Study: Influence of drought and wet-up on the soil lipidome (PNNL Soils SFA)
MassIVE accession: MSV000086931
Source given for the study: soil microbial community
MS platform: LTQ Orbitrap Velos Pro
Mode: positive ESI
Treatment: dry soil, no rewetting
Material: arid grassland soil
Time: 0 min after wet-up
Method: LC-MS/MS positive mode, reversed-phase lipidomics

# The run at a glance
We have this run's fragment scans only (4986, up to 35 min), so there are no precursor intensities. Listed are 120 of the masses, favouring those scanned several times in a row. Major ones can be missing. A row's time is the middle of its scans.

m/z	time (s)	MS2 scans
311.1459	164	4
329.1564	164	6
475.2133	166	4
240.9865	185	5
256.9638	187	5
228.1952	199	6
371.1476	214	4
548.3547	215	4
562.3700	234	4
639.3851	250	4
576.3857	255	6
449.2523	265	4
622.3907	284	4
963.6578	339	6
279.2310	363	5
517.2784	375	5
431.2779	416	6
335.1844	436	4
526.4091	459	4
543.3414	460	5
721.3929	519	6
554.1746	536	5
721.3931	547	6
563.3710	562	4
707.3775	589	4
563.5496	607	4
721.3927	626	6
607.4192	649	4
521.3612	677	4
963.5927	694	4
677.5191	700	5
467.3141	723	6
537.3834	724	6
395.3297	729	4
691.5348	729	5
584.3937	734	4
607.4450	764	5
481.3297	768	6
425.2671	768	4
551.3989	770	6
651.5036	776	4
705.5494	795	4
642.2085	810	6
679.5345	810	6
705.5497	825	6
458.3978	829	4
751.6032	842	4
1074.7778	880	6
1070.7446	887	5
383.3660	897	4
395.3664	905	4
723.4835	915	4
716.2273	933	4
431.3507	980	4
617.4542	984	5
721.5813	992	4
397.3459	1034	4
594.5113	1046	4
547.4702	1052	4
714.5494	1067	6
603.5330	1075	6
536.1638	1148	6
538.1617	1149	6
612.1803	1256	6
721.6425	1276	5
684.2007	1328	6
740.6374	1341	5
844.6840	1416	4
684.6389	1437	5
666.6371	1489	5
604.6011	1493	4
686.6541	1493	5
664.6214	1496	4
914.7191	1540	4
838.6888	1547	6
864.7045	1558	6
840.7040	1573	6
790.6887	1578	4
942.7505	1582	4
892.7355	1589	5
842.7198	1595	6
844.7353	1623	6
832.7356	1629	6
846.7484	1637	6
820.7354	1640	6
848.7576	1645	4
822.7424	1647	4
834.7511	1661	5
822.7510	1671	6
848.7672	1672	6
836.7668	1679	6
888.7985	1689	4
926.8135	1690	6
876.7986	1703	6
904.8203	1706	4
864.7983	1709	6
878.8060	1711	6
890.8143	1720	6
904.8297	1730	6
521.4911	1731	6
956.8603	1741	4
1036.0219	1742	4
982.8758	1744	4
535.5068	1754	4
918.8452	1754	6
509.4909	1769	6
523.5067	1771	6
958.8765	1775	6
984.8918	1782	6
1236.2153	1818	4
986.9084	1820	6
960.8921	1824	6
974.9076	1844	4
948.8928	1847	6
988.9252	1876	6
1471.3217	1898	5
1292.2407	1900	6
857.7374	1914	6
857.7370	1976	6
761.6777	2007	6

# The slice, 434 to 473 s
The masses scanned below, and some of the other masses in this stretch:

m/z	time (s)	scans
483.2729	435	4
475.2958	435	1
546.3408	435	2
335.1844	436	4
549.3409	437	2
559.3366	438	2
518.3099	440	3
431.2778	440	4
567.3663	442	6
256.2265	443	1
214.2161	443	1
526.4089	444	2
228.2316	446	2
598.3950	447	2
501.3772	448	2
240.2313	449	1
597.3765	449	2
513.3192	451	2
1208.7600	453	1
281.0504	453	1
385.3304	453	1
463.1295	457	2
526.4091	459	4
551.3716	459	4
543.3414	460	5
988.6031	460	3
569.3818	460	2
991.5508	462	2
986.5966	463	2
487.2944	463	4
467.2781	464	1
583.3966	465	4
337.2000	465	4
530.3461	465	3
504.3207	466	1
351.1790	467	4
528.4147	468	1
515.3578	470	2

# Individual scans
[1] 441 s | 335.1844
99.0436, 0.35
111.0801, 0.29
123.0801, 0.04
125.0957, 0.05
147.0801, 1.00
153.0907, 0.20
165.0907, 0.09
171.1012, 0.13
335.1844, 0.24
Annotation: Tentative composition C19H27O5+. Estimated probability 0.52.
Assigned peaks: 99.0436 = C5H7O2+; 111.0801 = C7H11O+; 123.0801 = C8H11O+; 125.0957 = C8H13O+; 147.0801 = C10H11O+ (C9H16O4 lost); 153.0907 = C9H13O2+ (C10H14O3 lost); 165.0907 = C10H13O2+ (C9H14O3 lost); 171.1012 = C9H15O3+ (C10H12O2 lost); 335.1844 = precursor

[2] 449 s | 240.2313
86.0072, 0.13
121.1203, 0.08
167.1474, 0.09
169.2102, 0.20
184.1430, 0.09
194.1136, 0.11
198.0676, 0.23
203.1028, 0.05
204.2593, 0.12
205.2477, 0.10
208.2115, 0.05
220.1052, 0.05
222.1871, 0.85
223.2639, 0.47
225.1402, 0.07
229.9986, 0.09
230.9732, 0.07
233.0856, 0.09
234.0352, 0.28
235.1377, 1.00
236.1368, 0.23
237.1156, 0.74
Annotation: Tentative composition C15H30NO+. Some main peaks are unassigned, so the spectrum may be mixed.

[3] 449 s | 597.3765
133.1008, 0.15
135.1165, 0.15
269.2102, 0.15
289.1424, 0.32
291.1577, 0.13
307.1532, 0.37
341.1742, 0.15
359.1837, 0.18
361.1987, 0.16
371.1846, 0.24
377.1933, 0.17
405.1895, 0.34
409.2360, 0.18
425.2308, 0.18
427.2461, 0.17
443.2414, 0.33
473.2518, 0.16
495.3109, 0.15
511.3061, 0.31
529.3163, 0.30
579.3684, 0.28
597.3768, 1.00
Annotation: Likely formula C36H52O7 ([M+H]+, ion C36H53O7+). Estimated probability 0.73. Class: Prenol lipids.
Assigned peaks: 133.1008 = C10H13+; 135.1165 = C10H15+; 269.2102 = C16H29O3+; 289.1424 = C17H21O4+; 291.1577 = C17H23O4+; 307.1532 = C17H23O5+; 341.1742 = C21H25O4+; 359.1837 = C21H27O5+; 361.1987 = C21H29O5+; 371.1846 = C22H27O5+; 377.1933 = C21H29O6+; 405.1895 = C22H29O7+ (C14H24 lost); 409.2360 = C26H33O4+ (C10H20O3 lost); 425.2308 = C26H33O5+ (C10H20O2 lost); 427.2461 = C26H35O5+ (C10H18O2 lost); 443.2414 = C26H35O6+ (C10H18O lost); 473.2518 = C27H37O7+ (C9H16 lost); 495.3109 = C31H43O5+ (C5H10O2 lost); 511.3061 = C31H43O6+ (C5H10O lost); 529.3163 = C31H45O7+ (C5H8 lost); 579.3684 = C36H51O6+ (H2O lost); 597.3768 = precursor

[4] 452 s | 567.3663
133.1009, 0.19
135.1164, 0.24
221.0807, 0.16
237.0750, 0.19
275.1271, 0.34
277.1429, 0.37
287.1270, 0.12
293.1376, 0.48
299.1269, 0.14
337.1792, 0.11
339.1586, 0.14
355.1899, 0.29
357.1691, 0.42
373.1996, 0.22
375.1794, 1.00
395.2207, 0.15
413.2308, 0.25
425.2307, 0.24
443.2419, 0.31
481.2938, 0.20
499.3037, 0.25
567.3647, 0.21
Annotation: Ion formula C35H51O6+; adduct and structure open. Estimated probability 0.96.
Assigned peaks: 133.1009 = C10H13+; 135.1164 = C10H15+; 221.0807 = C12H13O4+; 237.0750 = C12H13O5+; 275.1271 = C16H19O4+; 277.1429 = C16H21O4+; 287.1270 = C17H19O4+; 293.1376 = C16H21O5+; 299.1269 = C18H19O4+; 337.1792 = C22H25O3+; 339.1586 = C21H23O4+; 355.1899 = C22H27O4+; 357.1691 = C21H25O5+; 373.1996 = C22H29O5+ (C13H22O lost); 375.1794 = C21H27O6+ (C14H24 lost); 395.2207 = C25H31O4+ (C10H20O2 lost); 413.2308 = C25H33O5+ (C10H18O lost); 425.2307 = C26H33O5+ (C9H18O lost); 443.2419 = C26H35O6+ (C9H16 lost); 481.2938 = C30H41O5+ (C5H10O lost); 499.3037 = C30H43O6+ (C5H8 lost); 567.3647 = precursor

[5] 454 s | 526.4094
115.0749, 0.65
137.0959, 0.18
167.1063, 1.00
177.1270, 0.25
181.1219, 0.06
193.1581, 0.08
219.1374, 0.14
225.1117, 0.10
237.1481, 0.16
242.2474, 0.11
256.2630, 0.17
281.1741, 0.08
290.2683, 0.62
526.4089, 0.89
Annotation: Tentative composition C30H56NO6+. Estimated probability 0.85.
Assigned peaks: 115.0749 = C6H11O2+; 137.0959 = C9H13O+; 167.1063 = C10H15O2+; 177.1270 = C12H17O+; 181.1219 = C11H17O2+; 193.1581 = C13H21O+; 219.1374 = C14H19O2+; 225.1117 = C12H17O4+; 237.1481 = C14H21O3+; 242.2474 = C15H32NO+; 256.2630 = C16H34NO+; 281.1741 = C16H25O4+; 290.2683 = C16H36NO3+; 526.4089 = precursor

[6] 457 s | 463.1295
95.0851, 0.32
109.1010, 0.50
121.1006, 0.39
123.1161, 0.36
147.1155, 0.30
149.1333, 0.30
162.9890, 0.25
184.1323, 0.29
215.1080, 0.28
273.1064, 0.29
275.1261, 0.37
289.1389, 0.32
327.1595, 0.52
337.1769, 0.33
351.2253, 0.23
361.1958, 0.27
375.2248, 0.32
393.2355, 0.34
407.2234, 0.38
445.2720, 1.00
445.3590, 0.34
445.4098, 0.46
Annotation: Small ions: 123.1161 C9H15+, 121.1006 C9H13+, 109.1010 C8H13+, 95.0851 C7H11+.

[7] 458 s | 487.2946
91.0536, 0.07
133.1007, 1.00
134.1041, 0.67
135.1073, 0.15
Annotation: Small ions: 133.1007 C10H13+, 91.0536 C7H7+. Ranked ion formulas (unconfirmed): C31H39N2O3+, score 0.20.

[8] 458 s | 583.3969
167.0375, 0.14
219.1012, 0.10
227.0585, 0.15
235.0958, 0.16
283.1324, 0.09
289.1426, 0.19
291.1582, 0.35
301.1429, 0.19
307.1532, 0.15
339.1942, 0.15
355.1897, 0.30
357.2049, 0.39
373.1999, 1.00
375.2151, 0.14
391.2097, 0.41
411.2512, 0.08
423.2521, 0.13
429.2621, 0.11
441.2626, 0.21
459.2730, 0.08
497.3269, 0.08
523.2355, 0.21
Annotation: Ranked ion formulas (unconfirmed): C36H55O6+, score 0.71. Assuming C36H55O6+: peaks explained: 497.3269 C31H45O5+, 459.2730 C27H39O6+, 441.2626 C27H37O5+, 429.2621 C26H37O5+, 423.2521 C27H35O4+, 411.2512 C26H35O4+, 391.2097 C22H31O6+, 375.2151 C22H31O5+, 373.1999 C22H29O5+, 357.2049 C22H29O4+, 355.1897 C22H27O4+, 339.1942 C22H27O3+, 307.1532 C17H23O5+, 301.1429 C18H21O4+, 291.1582 C17H23O4+, 289.1426 C17H21O4+, 283.1324 C18H19O3+, 235.0958 C13H15O4+, 219.1012 C13H15O3+.

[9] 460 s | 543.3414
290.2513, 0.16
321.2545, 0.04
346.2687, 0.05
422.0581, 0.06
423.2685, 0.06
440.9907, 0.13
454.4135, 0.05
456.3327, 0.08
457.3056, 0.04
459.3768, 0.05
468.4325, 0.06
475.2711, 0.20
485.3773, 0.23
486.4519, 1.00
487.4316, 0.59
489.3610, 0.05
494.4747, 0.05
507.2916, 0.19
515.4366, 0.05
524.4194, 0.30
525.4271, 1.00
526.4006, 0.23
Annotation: Tentative composition C31H47N2O6+. This scan alone may not settle the call. Some main peaks are unassigned, so the spectrum may be mixed.

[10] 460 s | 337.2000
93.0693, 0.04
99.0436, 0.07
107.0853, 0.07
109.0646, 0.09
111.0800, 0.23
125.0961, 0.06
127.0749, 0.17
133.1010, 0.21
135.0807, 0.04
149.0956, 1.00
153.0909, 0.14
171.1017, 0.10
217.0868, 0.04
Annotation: Tentative composition C19H29O5+. The call may need more than this one scan. Estimated probability 0.66.
Assigned peaks: 93.0693 = C7H9+; 99.0436 = C5H7O2+; 107.0853 = C8H11+; 109.0646 = C7H9O+; 111.0800 = C7H11O+; 125.0961 = C8H13O+; 127.0749 = C7H11O2+; 133.1010 = C10H13+; 135.0807 = C9H11O+; 149.0956 = C10H13O+ (C9H16O4 lost); 153.0909 = C9H13O2+ (C10H16O3 lost); 171.1017 = C9H15O3+ (C10H14O2 lost)

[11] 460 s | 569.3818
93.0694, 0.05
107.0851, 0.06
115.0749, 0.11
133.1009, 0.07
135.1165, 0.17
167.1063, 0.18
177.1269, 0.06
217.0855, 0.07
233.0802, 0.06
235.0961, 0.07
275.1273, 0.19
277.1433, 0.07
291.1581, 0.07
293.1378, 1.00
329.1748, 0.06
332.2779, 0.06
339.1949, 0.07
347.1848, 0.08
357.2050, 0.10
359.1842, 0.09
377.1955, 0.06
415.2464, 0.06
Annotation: Likely formula C35H52O6 ([M+H]+, ion C35H53O6+). Estimated probability 0.95.
Assigned peaks: 93.0694 = C7H9+; 107.0851 = C8H11+; 115.0749 = C6H11O2+; 133.1009 = C10H13+; 135.1165 = C10H15+; 167.1063 = C10H15O2+; 177.1269 = C12H17O+; 217.0855 = C13H13O3+; 233.0802 = C13H13O4+; 235.0961 = C13H15O4+; 275.1273 = C16H19O4+; 277.1433 = C16H21O4+; 291.1581 = C17H23O4+; 293.1378 = C16H21O5+; 329.1748 = C20H25O4+; 339.1949 = C22H27O3+; 347.1848 = C20H27O5+; 357.2050 = C22H29O4+; 359.1842 = C21H27O5+; 377.1955 = C21H29O6+ (C14H24 lost); 415.2464 = C25H35O5+ (C10H18O lost)

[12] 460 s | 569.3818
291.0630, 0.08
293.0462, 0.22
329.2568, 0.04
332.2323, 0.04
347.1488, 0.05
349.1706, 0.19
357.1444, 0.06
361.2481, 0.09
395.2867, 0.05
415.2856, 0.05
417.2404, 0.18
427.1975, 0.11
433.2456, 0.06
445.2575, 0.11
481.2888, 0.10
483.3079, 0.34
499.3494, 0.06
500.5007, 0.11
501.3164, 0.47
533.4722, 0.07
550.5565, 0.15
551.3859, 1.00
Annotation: Tentative composition C35H53O6+. Some main peaks are unassigned, so the spectrum may be mixed.

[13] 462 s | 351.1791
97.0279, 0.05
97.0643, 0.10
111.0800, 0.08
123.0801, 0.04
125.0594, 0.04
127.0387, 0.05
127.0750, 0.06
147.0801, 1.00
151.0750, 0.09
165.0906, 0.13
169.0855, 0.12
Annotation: Ion formula C19H27O6+; adduct and structure open. Estimated probability 0.99.
Assigned peaks: 97.0279 = C5H5O2+; 97.0643 = C6H9O+; 111.0800 = C7H11O+; 123.0801 = C8H11O+; 125.0594 = C7H9O2+; 127.0387 = C6H7O3+; 127.0750 = C7H11O2+; 147.0801 = C10H11O+; 151.0750 = C9H11O2+; 165.0906 = C10H13O2+ (C9H14O4 lost); 169.0855 = C9H13O3+ (C10H14O3 lost)

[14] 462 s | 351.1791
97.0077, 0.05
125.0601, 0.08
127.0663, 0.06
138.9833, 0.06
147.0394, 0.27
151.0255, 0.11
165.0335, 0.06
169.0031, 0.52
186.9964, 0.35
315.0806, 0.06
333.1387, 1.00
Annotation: Ion formula C19H27O6+; adduct and structure open. This scan alone may not settle the call. Some main peaks are unassigned, so the spectrum may be mixed.

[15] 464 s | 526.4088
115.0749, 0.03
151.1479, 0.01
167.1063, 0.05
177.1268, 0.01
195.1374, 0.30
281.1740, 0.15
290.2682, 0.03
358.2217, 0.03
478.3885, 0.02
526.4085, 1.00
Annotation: Tentative composition C30H56NO6+. Estimated probability 0.66.
Assigned peaks: 115.0749 = C6H11O2+; 151.1479 = C11H19+; 167.1063 = C10H15O2+; 177.1268 = C12H17O+; 195.1374 = C12H19O2+; 281.1740 = C16H25O4+; 290.2682 = C16H36NO3+; 358.2217 = C18H32NO6+ (C12H24 lost); 478.3885 = C29H52NO4+ (CH4O2 lost); 526.4085 = precursor

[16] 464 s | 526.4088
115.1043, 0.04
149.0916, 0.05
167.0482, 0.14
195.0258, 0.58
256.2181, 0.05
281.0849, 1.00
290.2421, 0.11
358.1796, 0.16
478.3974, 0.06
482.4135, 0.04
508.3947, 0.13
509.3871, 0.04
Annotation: Ion formula C30H56NO6+; adduct and structure open. This scan alone may not settle the call.

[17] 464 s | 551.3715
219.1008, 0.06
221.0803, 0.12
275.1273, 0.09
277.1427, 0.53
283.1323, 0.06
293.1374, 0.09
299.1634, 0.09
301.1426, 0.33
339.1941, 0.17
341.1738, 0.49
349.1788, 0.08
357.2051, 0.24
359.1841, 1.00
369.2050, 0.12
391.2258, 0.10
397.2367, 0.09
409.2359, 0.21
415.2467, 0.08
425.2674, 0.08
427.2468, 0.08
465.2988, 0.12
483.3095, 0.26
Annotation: Tentative composition C35H51O5+. Estimated probability 0.76.
Assigned peaks: 219.1008 = C13H15O3+; 221.0803 = C12H13O4+; 275.1273 = C16H19O4+; 277.1427 = C16H21O4+; 283.1323 = C18H19O3+; 293.1374 = C16H21O5+; 299.1634 = C19H23O3+; 301.1426 = C18H21O4+; 339.1941 = C22H27O3+; 341.1738 = C21H25O4+; 349.1788 = C23H25O3+; 357.2051 = C22H29O4+ (C13H22O lost); 359.1841 = C21H27O5+ (C14H24 lost); 369.2050 = C23H29O4+ (C12H22O lost); 391.2258 = C26H31O3+ (C9H20O2 lost); 397.2367 = C25H33O4+ (C10H18O lost); 409.2359 = C26H33O4+ (C9H18O lost); 415.2467 = C25H35O5+ (C10H16 lost); 425.2674 = C27H37O4+ (C8H14O lost); 427.2468 = C26H35O5+ (C9H16 lost); 465.2988 = C30H41O4+ (C5H10O lost); 483.3095 = C30H43O5+ (C5H8 lost)

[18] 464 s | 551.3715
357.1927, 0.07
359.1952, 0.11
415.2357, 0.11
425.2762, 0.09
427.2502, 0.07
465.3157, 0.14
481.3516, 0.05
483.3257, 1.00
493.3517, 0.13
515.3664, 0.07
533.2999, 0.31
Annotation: Tentative composition C35H51O5+. This scan alone may not settle the call. Estimated probability 0.75.
Assigned peaks: 465.3157 = C34H41O+; 483.3257 = C34H43O2+

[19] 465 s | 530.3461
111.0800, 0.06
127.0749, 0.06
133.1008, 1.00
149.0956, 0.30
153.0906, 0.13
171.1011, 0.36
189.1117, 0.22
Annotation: Likely formula C31H44O6 ([M+NH4]+, ion C31H48NO6+). Estimated probability 0.86.
Assigned peaks: 111.0800 = C7H11O+; 127.0749 = C7H11O2+; 133.1008 = C10H13+; 149.0956 = C10H13O+; 153.0906 = C9H13O2+; 171.1011 = C9H15O3+; 189.1117 = C9H17O4+

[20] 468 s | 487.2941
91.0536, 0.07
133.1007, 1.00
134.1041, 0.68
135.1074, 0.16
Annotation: Ranked ion formulas (unconfirmed): C31H39N2O3+, score 0.57. The first would be C31H38N2O3 as [M+H]+. Assuming C31H39N2O3+: assigned product ions: 133.1007 C10H13+, 91.0536 C7H7+.

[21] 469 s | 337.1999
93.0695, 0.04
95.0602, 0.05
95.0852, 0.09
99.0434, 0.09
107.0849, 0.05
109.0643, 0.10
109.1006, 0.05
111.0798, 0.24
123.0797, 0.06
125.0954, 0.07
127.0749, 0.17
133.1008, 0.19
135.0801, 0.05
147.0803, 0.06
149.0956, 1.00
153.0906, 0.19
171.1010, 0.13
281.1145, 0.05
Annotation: Tentative composition C19H29O5+. The call may need more than this one scan. Estimated probability 0.62.
Assigned peaks: 93.0695 = C7H9+; 95.0852 = C7H11+; 99.0434 = C5H7O2+; 107.0849 = C8H11+; 109.0643 = C7H9O+; 109.1006 = C8H13+; 111.0798 = C7H11O+; 123.0797 = C8H11O+; 125.0954 = C8H13O+; 127.0749 = C7H11O2+; 133.1008 = C10H13+; 135.0801 = C9H11O+; 147.0803 = C10H11O+ (C9H18O4 lost); 149.0956 = C10H13O+ (C9H16O4 lost); 153.0906 = C9H13O2+ (C10H16O3 lost); 171.1010 = C9H15O3+ (C10H14O2 lost)

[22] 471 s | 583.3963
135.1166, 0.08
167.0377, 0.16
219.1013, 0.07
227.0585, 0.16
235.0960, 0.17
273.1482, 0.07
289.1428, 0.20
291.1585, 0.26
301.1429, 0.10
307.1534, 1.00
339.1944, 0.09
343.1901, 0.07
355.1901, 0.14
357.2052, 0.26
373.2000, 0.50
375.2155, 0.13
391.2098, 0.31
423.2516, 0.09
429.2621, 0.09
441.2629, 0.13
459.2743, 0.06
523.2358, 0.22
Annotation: Ranked ion formulas (unconfirmed): C36H55O6+, score 0.64. Assuming C36H55O6+: assigned product ions: 459.2743 C27H39O6+, 441.2629 C27H37O5+, 429.2621 C26H37O5+, 423.2516 C27H35O4+, 391.2098 C22H31O6+, 375.2155 C22H31O5+, 373.2000 C22H29O5+, 357.2052 C22H29O4+, 355.1901 C22H27O4+, 343.1901 C21H27O4+, 339.1944 C22H27O3+, 307.1534 C17H23O5+, 301.1429 C18H21O4+, 291.1585 C17H23O4+, 289.1428 C17H21O4+, 273.1482 C17H21O3+, 235.0960 C13H15O4+, 219.1013 C13H15O3+, 135.1166 C10H15+.

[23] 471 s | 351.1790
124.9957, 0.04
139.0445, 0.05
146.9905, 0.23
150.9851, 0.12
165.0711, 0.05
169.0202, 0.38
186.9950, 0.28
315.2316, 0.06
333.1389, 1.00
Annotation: Ion formula C19H27O6+; adduct and structure open. This scan alone may not settle the call. Some main peaks are unassigned, so the spectrum may be mixed.

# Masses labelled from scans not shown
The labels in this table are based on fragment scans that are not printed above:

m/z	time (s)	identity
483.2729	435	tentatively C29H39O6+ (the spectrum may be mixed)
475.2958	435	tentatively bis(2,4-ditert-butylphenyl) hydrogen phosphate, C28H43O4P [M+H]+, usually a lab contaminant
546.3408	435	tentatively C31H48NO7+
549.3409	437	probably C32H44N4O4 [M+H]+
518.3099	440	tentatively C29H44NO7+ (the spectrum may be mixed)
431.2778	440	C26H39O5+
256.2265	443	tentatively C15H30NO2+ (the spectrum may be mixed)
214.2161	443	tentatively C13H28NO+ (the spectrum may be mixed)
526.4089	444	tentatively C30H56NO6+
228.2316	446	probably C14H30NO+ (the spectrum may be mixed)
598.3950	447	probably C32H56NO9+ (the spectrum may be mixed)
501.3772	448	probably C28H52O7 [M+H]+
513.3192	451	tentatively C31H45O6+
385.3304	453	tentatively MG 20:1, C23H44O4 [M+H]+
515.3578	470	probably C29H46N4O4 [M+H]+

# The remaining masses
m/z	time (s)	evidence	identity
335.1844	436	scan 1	tentatively C19H27O5+
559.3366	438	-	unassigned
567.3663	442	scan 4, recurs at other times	C35H51O6+ (perhaps background, or a peak's tail)
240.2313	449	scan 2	tentatively C15H30NO+ (the spectrum may be mixed)
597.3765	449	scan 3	probably C36H52O7 [M+H]+
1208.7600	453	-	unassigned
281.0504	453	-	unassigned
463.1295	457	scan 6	unassigned
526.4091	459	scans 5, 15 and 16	tentatively C30H56NO6+
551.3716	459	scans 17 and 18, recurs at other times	tentatively C35H51O5+ (perhaps background, or a peak's tail)
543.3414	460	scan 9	tentatively C31H47N2O6+ (the spectrum may be mixed)
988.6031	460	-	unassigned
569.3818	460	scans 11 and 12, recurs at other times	probably C35H52O6 [M+H]+ (perhaps background, or a peak's tail)
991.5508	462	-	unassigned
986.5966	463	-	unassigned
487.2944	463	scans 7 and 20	unassigned
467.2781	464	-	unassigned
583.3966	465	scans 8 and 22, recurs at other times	unassigned (perhaps background, or a peak's tail)
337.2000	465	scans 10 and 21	tentatively C19H29O5+
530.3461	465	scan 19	probably C31H44O6 [M+NH4]+
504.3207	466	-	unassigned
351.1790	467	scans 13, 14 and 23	C19H27O6+
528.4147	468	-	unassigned